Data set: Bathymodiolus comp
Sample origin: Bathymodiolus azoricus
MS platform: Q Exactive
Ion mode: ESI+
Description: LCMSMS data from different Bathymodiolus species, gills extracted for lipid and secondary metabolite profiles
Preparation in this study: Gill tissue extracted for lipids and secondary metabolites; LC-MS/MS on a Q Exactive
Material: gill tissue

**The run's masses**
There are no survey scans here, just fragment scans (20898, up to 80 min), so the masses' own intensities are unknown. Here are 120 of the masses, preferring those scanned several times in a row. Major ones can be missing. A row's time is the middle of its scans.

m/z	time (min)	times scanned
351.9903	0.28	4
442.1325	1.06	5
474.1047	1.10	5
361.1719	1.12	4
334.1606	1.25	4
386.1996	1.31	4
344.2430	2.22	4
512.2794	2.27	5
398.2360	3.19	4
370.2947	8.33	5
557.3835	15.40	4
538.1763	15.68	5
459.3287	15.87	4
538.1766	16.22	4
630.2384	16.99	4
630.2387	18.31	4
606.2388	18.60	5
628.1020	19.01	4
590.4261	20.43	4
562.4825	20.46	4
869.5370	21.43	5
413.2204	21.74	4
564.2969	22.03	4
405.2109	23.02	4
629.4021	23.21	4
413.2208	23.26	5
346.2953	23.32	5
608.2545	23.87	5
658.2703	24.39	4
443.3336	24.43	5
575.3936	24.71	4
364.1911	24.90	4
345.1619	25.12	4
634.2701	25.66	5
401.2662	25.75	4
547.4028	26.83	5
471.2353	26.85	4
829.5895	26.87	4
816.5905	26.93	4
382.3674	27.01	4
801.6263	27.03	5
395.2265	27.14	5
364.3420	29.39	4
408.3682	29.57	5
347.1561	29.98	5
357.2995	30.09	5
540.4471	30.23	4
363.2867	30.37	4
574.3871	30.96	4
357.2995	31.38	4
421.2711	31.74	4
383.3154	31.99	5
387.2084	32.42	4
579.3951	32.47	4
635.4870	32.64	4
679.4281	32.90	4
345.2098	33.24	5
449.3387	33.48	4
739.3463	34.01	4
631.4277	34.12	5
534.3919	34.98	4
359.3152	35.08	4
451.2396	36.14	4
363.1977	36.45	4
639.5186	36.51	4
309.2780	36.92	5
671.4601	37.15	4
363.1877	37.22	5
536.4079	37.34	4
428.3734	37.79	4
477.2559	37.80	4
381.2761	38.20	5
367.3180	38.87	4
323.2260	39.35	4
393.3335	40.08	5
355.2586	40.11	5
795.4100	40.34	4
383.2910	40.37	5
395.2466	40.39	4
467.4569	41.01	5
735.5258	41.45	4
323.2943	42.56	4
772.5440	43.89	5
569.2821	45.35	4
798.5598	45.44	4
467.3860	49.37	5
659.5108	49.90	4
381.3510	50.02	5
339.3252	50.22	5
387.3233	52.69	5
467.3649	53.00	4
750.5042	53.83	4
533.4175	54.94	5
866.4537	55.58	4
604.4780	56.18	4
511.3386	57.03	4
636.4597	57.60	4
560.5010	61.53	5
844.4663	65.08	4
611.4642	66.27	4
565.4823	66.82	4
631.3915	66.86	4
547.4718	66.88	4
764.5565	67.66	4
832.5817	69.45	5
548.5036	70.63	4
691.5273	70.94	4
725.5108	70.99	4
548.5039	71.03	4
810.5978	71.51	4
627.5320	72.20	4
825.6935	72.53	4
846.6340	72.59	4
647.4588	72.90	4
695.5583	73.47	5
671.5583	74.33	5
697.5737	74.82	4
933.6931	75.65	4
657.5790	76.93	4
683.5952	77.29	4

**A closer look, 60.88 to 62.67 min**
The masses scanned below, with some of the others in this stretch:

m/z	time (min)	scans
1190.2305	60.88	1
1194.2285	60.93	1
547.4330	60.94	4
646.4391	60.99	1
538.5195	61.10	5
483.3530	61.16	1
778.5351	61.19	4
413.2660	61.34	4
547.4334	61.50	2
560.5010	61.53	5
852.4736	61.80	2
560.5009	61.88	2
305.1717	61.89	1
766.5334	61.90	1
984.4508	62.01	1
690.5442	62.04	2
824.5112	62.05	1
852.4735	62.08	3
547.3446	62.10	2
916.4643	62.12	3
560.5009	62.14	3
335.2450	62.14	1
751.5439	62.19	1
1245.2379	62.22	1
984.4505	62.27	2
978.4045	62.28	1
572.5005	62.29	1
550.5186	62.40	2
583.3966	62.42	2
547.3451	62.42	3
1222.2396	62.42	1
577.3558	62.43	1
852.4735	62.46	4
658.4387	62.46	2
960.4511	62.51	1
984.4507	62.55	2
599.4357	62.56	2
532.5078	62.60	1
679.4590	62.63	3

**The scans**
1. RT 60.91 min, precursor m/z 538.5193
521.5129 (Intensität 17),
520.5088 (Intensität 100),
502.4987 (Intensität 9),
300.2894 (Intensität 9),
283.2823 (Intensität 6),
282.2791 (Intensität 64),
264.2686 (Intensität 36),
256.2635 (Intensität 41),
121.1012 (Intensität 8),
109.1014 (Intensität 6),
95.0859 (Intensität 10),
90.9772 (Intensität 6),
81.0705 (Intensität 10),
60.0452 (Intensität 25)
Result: ceramide; Cer 18:1;O2/16:0; C34H67NO3; [M+H]+.
Fragment ions: 520.5088 C34H66NO2+ (loss of H2O) | 502.4987 C34H64NO+ (loss of 2 H2O) | 300.2894 C18H38NO2+ | 282.2791 C18H36NO+ | 264.2686 C18H34N+ | 256.2635 C16H34NO+ | 121.1012 C9H13+ | 109.1014 C8H13+ | 95.0859 C7H11+ | 81.0705 C6H9+ | 60.0452 C2H6NO+

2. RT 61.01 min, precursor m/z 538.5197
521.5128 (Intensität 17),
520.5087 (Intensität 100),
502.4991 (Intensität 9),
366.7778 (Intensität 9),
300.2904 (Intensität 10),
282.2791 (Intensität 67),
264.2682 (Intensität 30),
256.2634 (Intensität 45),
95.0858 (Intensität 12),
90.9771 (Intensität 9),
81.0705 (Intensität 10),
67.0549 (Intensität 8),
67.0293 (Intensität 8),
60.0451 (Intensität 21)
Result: Level 3: Cer 18:1;O2/16:0 | C34H67NO3 | [M+H]+.
Fragment ions: 520.5087 C34H66NO2+ (loss of H2O) | 502.4991 C34H64NO+ (loss of 2 H2O) | 300.2904 C18H38NO2+ | 282.2791 C18H36NO+ | 264.2682 C18H34N+ | 256.2634 C16H34NO+ | 95.0858 C7H11+ | 81.0705 C6H9+ | 67.0549 C5H7+ | 60.0451 C2H6NO+

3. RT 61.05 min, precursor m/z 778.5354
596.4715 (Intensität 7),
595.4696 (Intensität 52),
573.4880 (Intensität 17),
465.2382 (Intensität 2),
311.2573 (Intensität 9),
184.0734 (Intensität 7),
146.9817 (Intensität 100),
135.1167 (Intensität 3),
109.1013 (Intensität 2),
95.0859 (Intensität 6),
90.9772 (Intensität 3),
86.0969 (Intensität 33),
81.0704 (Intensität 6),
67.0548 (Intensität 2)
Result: C42H78NNaO8P+; most likely C42H78NO8P as [M+Na]+. No structure assigned. Likely class: Glycerophospholipids.
Fragment ions: 311.2573 C17H36NaO3+ | 146.9817 C2H5NaO4P+ | 95.0859 C7H11+ | 86.0969 C5H12N+ | 81.0704 C6H9+

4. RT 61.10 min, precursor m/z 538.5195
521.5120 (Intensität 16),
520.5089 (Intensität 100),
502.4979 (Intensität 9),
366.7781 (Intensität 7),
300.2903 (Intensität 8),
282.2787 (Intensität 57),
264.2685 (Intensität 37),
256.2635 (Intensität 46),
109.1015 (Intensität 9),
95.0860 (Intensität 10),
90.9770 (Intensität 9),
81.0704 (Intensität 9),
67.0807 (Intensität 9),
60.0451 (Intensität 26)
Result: [M+H]+ of Cer 18:1;O2/16:0, C34H67NO3 (rule-based lipid annotation).
Fragment ions: 520.5089 C34H66NO2+ (loss of H2O) | 502.4979 C34H64NO+ (loss of 2 H2O) | 300.2903 C18H38NO2+ | 282.2787 C18H36NO+ | 264.2685 C18H34N+ | 256.2635 C16H34NO+ | 109.1015 C8H13+ | 95.0860 C7H11+ | 81.0704 C6H9+ | 60.0451 C2H6NO+

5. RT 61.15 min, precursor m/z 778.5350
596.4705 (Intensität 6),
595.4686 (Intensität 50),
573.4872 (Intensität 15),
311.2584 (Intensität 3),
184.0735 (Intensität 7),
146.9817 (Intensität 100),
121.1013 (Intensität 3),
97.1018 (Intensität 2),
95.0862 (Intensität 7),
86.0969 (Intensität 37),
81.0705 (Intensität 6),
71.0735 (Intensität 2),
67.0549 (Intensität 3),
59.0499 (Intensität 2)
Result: C42H78NNaO8P+; most likely C42H78NO8P as [M+Na]+. No structure assigned. Likely class: Glycerophospholipids.
Fragment ions: 146.9817 C2H5NaO4P+ | 95.0862 C7H11+ | 86.0969 C5H12N+ | 81.0705 C6H9+

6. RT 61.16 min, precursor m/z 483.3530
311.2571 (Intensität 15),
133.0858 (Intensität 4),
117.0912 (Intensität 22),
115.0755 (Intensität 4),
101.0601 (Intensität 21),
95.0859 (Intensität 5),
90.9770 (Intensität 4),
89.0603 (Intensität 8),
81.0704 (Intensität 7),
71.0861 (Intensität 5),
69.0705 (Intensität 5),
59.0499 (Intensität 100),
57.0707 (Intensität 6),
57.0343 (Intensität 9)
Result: [M+H]+ of C24H50O9. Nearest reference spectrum PPG (8), CC(O)COC(C)COC(C)COC(C)COC(C)COC(C)COC(C)COC(C)CO; the fit is partial, so an isomer is as likely. Class: Organic oxygen compounds / Organooxygen compounds.
Fragment ions: 117.0912 C6H13O2+ | 115.0755 C6H11O2+ | 59.0499 C3H7O+ | 57.0343 C3H5O+

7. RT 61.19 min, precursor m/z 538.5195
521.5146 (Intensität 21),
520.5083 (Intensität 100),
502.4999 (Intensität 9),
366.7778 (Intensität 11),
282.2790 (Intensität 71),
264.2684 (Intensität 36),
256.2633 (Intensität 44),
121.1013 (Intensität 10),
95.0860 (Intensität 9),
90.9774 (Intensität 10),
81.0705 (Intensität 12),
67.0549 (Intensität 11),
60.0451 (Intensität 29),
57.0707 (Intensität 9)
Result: Fragments are those of a ceramide. Mass fits Cer 18:1;O2/16:0, C34H67NO3, as [M+H]+. Double-bond positions are not determined.
Fragment ions: 520.5083 C34H66NO2+ (loss of H2O) | 502.4999 C34H64NO+ (loss of 2 H2O) | 282.2790 C18H36NO+ | 264.2684 C18H34N+ | 256.2633 C16H34NO+ | 121.1013 C9H13+ | 95.0860 C7H11+ | 81.0705 C6H9+ | 67.0549 C5H7+ | 60.0451 C2H6NO+ | 57.0707 C4H9+

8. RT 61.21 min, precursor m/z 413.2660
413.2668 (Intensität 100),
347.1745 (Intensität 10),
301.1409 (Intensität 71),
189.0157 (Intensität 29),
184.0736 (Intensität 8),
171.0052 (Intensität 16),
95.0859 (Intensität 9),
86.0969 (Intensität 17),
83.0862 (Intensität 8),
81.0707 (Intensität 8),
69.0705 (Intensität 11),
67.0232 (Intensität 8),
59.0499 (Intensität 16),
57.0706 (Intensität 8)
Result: Low-mass fragments fit 95.0859 C7H11+, 86.0969 C5H12N+, 83.0862 C6H11+, 81.0707 C6H9+, 69.0705 C5H9+, 59.0499 C3H7O+, 57.0706 C4H9+.

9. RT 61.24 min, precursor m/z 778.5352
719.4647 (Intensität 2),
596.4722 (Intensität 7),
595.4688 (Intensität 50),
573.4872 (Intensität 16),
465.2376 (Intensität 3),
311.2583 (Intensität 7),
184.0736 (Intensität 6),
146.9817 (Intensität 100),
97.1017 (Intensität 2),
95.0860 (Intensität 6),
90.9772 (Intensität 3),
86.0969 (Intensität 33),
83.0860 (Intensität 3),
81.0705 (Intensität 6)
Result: C42H78NNaO8P+; most likely C42H78NO8P as [M+Na]+. No structure assigned.
Fragment ions: 311.2583 C19H35O3+ | 146.9817 C2H5NaO4P+ | 95.0860 C7H11+ | 86.0969 C5H12N+ | 81.0705 C6H9+

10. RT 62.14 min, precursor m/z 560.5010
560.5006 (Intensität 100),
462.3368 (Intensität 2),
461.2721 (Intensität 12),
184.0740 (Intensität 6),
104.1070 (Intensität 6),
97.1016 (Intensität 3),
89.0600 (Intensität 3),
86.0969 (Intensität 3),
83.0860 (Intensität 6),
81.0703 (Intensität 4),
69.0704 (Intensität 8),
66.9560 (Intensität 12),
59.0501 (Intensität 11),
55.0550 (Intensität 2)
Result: Low-mass fragments fit 104.1070 C5H14NO+, 97.1016 C7H13+, 89.0600 C4H9O2+, 86.0969 C5H12N+, 83.0860 C6H11+, 81.0703 C6H9+, 69.0704 C5H9+, 55.0550 C4H7+. Commonly read as 104.1070 (choline), 89.0600 (polyethylene glycol unit), though other structures fit.

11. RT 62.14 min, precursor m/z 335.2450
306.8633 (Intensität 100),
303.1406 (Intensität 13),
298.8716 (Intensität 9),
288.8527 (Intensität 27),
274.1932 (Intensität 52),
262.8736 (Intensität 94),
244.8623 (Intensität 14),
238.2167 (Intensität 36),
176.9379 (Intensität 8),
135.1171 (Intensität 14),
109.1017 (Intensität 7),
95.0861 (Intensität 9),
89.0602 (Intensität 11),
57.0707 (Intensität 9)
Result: Low-mass fragments fit 135.1171 C10H15+, 109.1017 C8H13+, 95.0861 C7H11+, 89.0602 C4H9O2+, 57.0707 C4H9+.

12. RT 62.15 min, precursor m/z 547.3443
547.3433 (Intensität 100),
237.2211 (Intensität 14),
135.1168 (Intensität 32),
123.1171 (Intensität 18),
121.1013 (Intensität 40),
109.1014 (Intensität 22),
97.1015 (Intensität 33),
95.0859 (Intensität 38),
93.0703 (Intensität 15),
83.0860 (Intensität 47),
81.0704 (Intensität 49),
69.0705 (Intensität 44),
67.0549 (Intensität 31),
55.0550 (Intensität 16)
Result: Low-mass fragments fit 135.1168 C10H15+, 123.1171 C9H15+, 121.1013 C9H13+, 109.1014 C8H13+, 97.1015 C7H13+, 95.0859 C7H11+, 93.0703 C7H9+, 83.0860 C6H11+, 81.0704 C6H9+, 69.0705 C5H9+, 67.0549 C5H7+, 55.0550 C4H7+.

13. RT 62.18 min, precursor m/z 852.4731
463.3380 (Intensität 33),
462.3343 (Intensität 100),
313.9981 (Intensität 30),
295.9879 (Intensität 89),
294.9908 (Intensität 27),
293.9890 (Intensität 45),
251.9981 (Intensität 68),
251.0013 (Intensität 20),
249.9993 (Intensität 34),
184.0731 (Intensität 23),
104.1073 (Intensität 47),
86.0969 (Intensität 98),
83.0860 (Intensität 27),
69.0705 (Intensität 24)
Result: Low-mass fragments fit 104.1073 C5H14NO+, 86.0969 C5H12N+, 83.0860 C6H11+, 69.0705 C5H9+. Commonly read as 104.1073 (choline), though other structures fit.

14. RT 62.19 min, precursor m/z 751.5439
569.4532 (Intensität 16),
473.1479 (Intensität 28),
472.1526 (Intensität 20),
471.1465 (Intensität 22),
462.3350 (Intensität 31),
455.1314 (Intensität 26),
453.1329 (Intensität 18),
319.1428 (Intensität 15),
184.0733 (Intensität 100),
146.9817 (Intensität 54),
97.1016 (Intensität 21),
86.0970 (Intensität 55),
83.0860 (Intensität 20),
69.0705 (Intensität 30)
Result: Low-mass fragments fit 97.1016 C7H13+, 86.0970 C5H12N+, 83.0860 C6H11+, 69.0705 C5H9+.

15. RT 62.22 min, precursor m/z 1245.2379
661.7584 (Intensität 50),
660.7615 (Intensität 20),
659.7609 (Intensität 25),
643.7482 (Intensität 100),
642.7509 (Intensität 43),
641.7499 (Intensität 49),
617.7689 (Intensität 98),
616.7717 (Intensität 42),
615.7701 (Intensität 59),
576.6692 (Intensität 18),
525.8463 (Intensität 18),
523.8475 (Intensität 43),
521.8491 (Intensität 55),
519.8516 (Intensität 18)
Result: No annotation.

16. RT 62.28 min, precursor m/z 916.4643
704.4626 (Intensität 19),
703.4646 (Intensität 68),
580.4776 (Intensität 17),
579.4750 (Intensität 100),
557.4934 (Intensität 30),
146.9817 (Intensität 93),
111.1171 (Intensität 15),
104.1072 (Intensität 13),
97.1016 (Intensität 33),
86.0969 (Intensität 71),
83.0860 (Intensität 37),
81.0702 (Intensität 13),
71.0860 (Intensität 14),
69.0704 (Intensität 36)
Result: Low-mass fragments fit 111.1171 C8H15+, 104.1072 C5H14NO+, 97.1016 C7H13+, 86.0969 C5H12N+, 83.0860 C6H11+, 81.0702 C6H9+, 71.0860 C5H11+, 69.0704 C5H9+.

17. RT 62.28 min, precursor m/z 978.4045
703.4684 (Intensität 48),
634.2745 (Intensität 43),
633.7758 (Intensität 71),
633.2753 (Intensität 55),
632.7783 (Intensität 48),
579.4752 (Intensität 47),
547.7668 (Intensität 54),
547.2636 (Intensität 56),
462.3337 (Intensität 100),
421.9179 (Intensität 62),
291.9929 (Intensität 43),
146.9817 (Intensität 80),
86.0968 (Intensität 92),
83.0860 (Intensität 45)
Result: Low-mass fragments fit 86.0968 C5H12N+, 83.0860 C6H11+.

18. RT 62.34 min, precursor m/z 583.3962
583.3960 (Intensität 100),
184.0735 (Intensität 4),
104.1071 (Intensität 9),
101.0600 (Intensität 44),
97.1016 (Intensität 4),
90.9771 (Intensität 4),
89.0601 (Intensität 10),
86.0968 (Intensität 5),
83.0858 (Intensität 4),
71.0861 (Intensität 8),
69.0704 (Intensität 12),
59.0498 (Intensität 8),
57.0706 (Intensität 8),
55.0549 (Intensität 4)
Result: Low-mass fragments fit 104.1071 C5H14NO+, 101.0600 C5H9O2+, 97.1016 C7H13+, 89.0601 C4H9O2+, 86.0968 C5H12N+, 83.0858 C6H11+, 71.0861 C5H11+, 69.0704 C5H9+, 59.0498 C3H7O+, 57.0706 C4H9+, 55.0549 C4H7+. Commonly read as 104.1071 (choline), 89.0601 (polyethylene glycol unit), though other structures fit. Formula candidates: C31H55N2O8+ 0.12.

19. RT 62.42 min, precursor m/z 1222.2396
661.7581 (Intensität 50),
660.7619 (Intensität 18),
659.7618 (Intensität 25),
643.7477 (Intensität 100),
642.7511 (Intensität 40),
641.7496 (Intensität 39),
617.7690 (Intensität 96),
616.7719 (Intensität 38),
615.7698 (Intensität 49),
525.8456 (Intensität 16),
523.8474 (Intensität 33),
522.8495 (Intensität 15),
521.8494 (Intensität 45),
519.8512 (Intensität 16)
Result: Unknown.

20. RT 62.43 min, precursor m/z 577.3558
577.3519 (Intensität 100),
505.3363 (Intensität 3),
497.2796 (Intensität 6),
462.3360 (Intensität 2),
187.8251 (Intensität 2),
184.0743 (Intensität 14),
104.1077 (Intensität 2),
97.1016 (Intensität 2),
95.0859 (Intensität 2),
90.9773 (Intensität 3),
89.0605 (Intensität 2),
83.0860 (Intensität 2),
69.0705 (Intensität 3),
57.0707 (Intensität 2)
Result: Low-mass fragments fit 104.1077 C5H14NO+, 97.1016 C7H13+, 95.0859 C7H11+, 89.0605 C4H9O2+, 83.0860 C6H11+, 69.0705 C5H9+, 57.0707 C4H9+. Commonly read as 104.1077 (choline), 89.0605 (polyethylene glycol unit), though other structures fit.

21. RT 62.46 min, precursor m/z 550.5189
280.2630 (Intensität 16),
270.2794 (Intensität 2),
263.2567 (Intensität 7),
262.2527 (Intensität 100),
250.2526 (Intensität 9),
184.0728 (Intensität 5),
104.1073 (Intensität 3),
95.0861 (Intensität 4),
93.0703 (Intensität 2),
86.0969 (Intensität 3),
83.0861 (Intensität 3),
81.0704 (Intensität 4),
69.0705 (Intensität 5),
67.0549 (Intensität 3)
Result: C35H68NO3+; most likely C35H67NO3 as [M+H]+. No structure assigned. Likely class: Fatty Acyls.
Fragment ions: 262.2527 C18H32N+ | 250.2526 C17H32N+ | 69.0705 C5H9+

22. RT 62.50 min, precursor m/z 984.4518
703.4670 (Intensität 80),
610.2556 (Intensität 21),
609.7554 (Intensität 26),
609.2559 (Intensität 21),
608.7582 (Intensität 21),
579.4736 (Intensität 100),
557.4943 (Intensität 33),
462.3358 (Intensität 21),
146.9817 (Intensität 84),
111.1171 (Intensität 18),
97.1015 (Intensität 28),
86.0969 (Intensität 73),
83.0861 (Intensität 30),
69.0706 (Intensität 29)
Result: Low-mass fragments fit 111.1171 C8H15+, 97.1015 C7H13+, 86.0969 C5H12N+, 83.0861 C6H11+, 69.0706 C5H9+.

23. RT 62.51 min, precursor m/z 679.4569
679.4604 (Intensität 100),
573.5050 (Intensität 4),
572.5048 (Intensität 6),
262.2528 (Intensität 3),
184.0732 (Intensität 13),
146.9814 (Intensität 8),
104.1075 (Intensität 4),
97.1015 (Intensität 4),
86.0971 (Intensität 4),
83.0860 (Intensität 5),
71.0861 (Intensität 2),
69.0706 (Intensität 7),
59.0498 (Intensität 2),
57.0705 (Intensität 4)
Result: Low-mass fragments fit 104.1075 C5H14NO+, 97.1015 C7H13+, 86.0971 C5H12N+, 83.0860 C6H11+, 71.0861 C5H11+, 69.0706 C5H9+, 59.0498 C3H7O+, 57.0705 C4H9+. Commonly read as 104.1075 (choline), though other structures fit.

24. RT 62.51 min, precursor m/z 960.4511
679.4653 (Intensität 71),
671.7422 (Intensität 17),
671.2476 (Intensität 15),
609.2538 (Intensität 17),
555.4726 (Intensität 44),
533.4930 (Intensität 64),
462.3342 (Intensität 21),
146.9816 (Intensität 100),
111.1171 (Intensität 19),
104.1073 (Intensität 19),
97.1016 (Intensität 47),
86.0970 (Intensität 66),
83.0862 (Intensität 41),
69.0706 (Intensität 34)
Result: Low-mass fragments fit 111.1171 C8H15+, 104.1073 C5H14NO+, 97.1016 C7H13+, 86.0970 C5H12N+, 83.0862 C6H11+, 69.0706 C5H9+. Commonly read as 104.1073 (choline), though other structures fit.

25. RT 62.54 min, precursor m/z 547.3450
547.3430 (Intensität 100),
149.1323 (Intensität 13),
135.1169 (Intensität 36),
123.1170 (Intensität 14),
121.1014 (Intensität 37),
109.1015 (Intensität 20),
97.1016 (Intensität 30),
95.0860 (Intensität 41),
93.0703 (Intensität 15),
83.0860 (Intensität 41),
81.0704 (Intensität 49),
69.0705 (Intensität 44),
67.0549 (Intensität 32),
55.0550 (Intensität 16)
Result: Low-mass fragments fit 149.1323 C11H17+, 135.1169 C10H15+, 123.1170 C9H15+, 121.1014 C9H13+, 109.1015 C8H13+, 97.1016 C7H13+, 95.0860 C7H11+, 93.0703 C7H9+, 83.0860 C6H11+, 81.0704 C6H9+, 69.0705 C5H9+, 67.0549 C5H7+, 55.0550 C4H7+. Formula candidates: C32H51O5S+ 0.41.

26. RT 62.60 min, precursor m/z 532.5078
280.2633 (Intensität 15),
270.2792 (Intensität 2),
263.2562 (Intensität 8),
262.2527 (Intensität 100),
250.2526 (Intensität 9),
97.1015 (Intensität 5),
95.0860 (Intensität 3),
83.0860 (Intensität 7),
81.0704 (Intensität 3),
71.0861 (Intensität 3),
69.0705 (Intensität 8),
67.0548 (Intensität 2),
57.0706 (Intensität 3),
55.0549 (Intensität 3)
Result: C35H66NO2+; most likely C35H67NO3 as [M+H-H2O]+. No structure assigned. Likely class: Fatty Acyls.
Fragment ions: 280.2633 C18H34NO+ | 262.2527 C18H32N+ | 250.2526 C17H32N+ | 97.1015 C7H13+ | 83.0860 C6H11+ | 69.0705 C5H9+

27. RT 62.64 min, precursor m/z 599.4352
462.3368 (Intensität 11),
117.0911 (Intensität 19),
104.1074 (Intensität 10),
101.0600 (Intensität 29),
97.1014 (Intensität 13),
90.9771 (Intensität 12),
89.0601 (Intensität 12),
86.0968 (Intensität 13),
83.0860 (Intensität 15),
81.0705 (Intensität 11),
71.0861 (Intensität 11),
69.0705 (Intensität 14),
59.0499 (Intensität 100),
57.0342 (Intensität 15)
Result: Low-mass fragments fit 117.0911 C6H13O2+, 104.1074 C5H14NO+, 101.0600 C5H9O2+, 97.1014 C7H13+, 89.0601 C4H9O2+, 86.0968 C5H12N+, 83.0860 C6H11+, 81.0705 C6H9+, 71.0861 C5H11+, 69.0705 C5H9+, 59.0499 C3H7O+, 57.0342 C3H5O+.

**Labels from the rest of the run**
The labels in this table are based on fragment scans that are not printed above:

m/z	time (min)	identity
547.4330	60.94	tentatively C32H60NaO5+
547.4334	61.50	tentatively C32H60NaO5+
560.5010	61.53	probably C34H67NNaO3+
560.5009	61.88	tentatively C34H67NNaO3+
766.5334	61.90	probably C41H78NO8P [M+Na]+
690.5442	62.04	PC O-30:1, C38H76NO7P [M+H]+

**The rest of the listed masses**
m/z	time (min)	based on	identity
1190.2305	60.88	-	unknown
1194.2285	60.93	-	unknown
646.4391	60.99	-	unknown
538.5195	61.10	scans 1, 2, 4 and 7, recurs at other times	Cer 18:1;O2/16:0, C34H67NO3 [M+H]+ (perhaps background, or a peak's tail)
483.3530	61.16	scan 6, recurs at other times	tentatively PPG (8) or an isomer, C24H50O9 [M+H]+, usually a lab contaminant (perhaps background, or a peak's tail)
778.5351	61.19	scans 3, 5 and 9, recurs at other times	probably C42H78NO8P [M+Na]+ (perhaps background, or a peak's tail)
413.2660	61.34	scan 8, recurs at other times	unknown (perhaps background, or a peak's tail)
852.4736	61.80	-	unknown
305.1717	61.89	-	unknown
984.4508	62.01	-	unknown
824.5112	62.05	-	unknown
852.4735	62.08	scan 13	unknown
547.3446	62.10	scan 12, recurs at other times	unknown (perhaps background, or a peak's tail)
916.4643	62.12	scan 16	unknown
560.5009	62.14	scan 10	unknown
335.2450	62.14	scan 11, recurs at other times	unknown (perhaps background, or a peak's tail)
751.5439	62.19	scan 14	unknown
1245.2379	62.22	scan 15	unknown
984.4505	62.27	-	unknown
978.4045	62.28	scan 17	unknown
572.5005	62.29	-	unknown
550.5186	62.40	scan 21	probably C35H67NO3 [M+H]+
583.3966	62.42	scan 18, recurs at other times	unknown (perhaps background, or a peak's tail)
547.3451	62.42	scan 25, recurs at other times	unknown (perhaps background, or a peak's tail)
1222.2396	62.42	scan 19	unknown
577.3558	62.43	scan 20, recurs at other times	unknown (perhaps background, or a peak's tail)
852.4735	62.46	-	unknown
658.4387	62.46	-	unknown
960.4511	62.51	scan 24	unknown
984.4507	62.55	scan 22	unknown
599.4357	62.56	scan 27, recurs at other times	unknown (perhaps background, or a peak's tail)
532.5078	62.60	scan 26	probably C35H67NO3 [M+H-H2O]+
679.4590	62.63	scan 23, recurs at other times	unknown (perhaps background, or a peak's tail)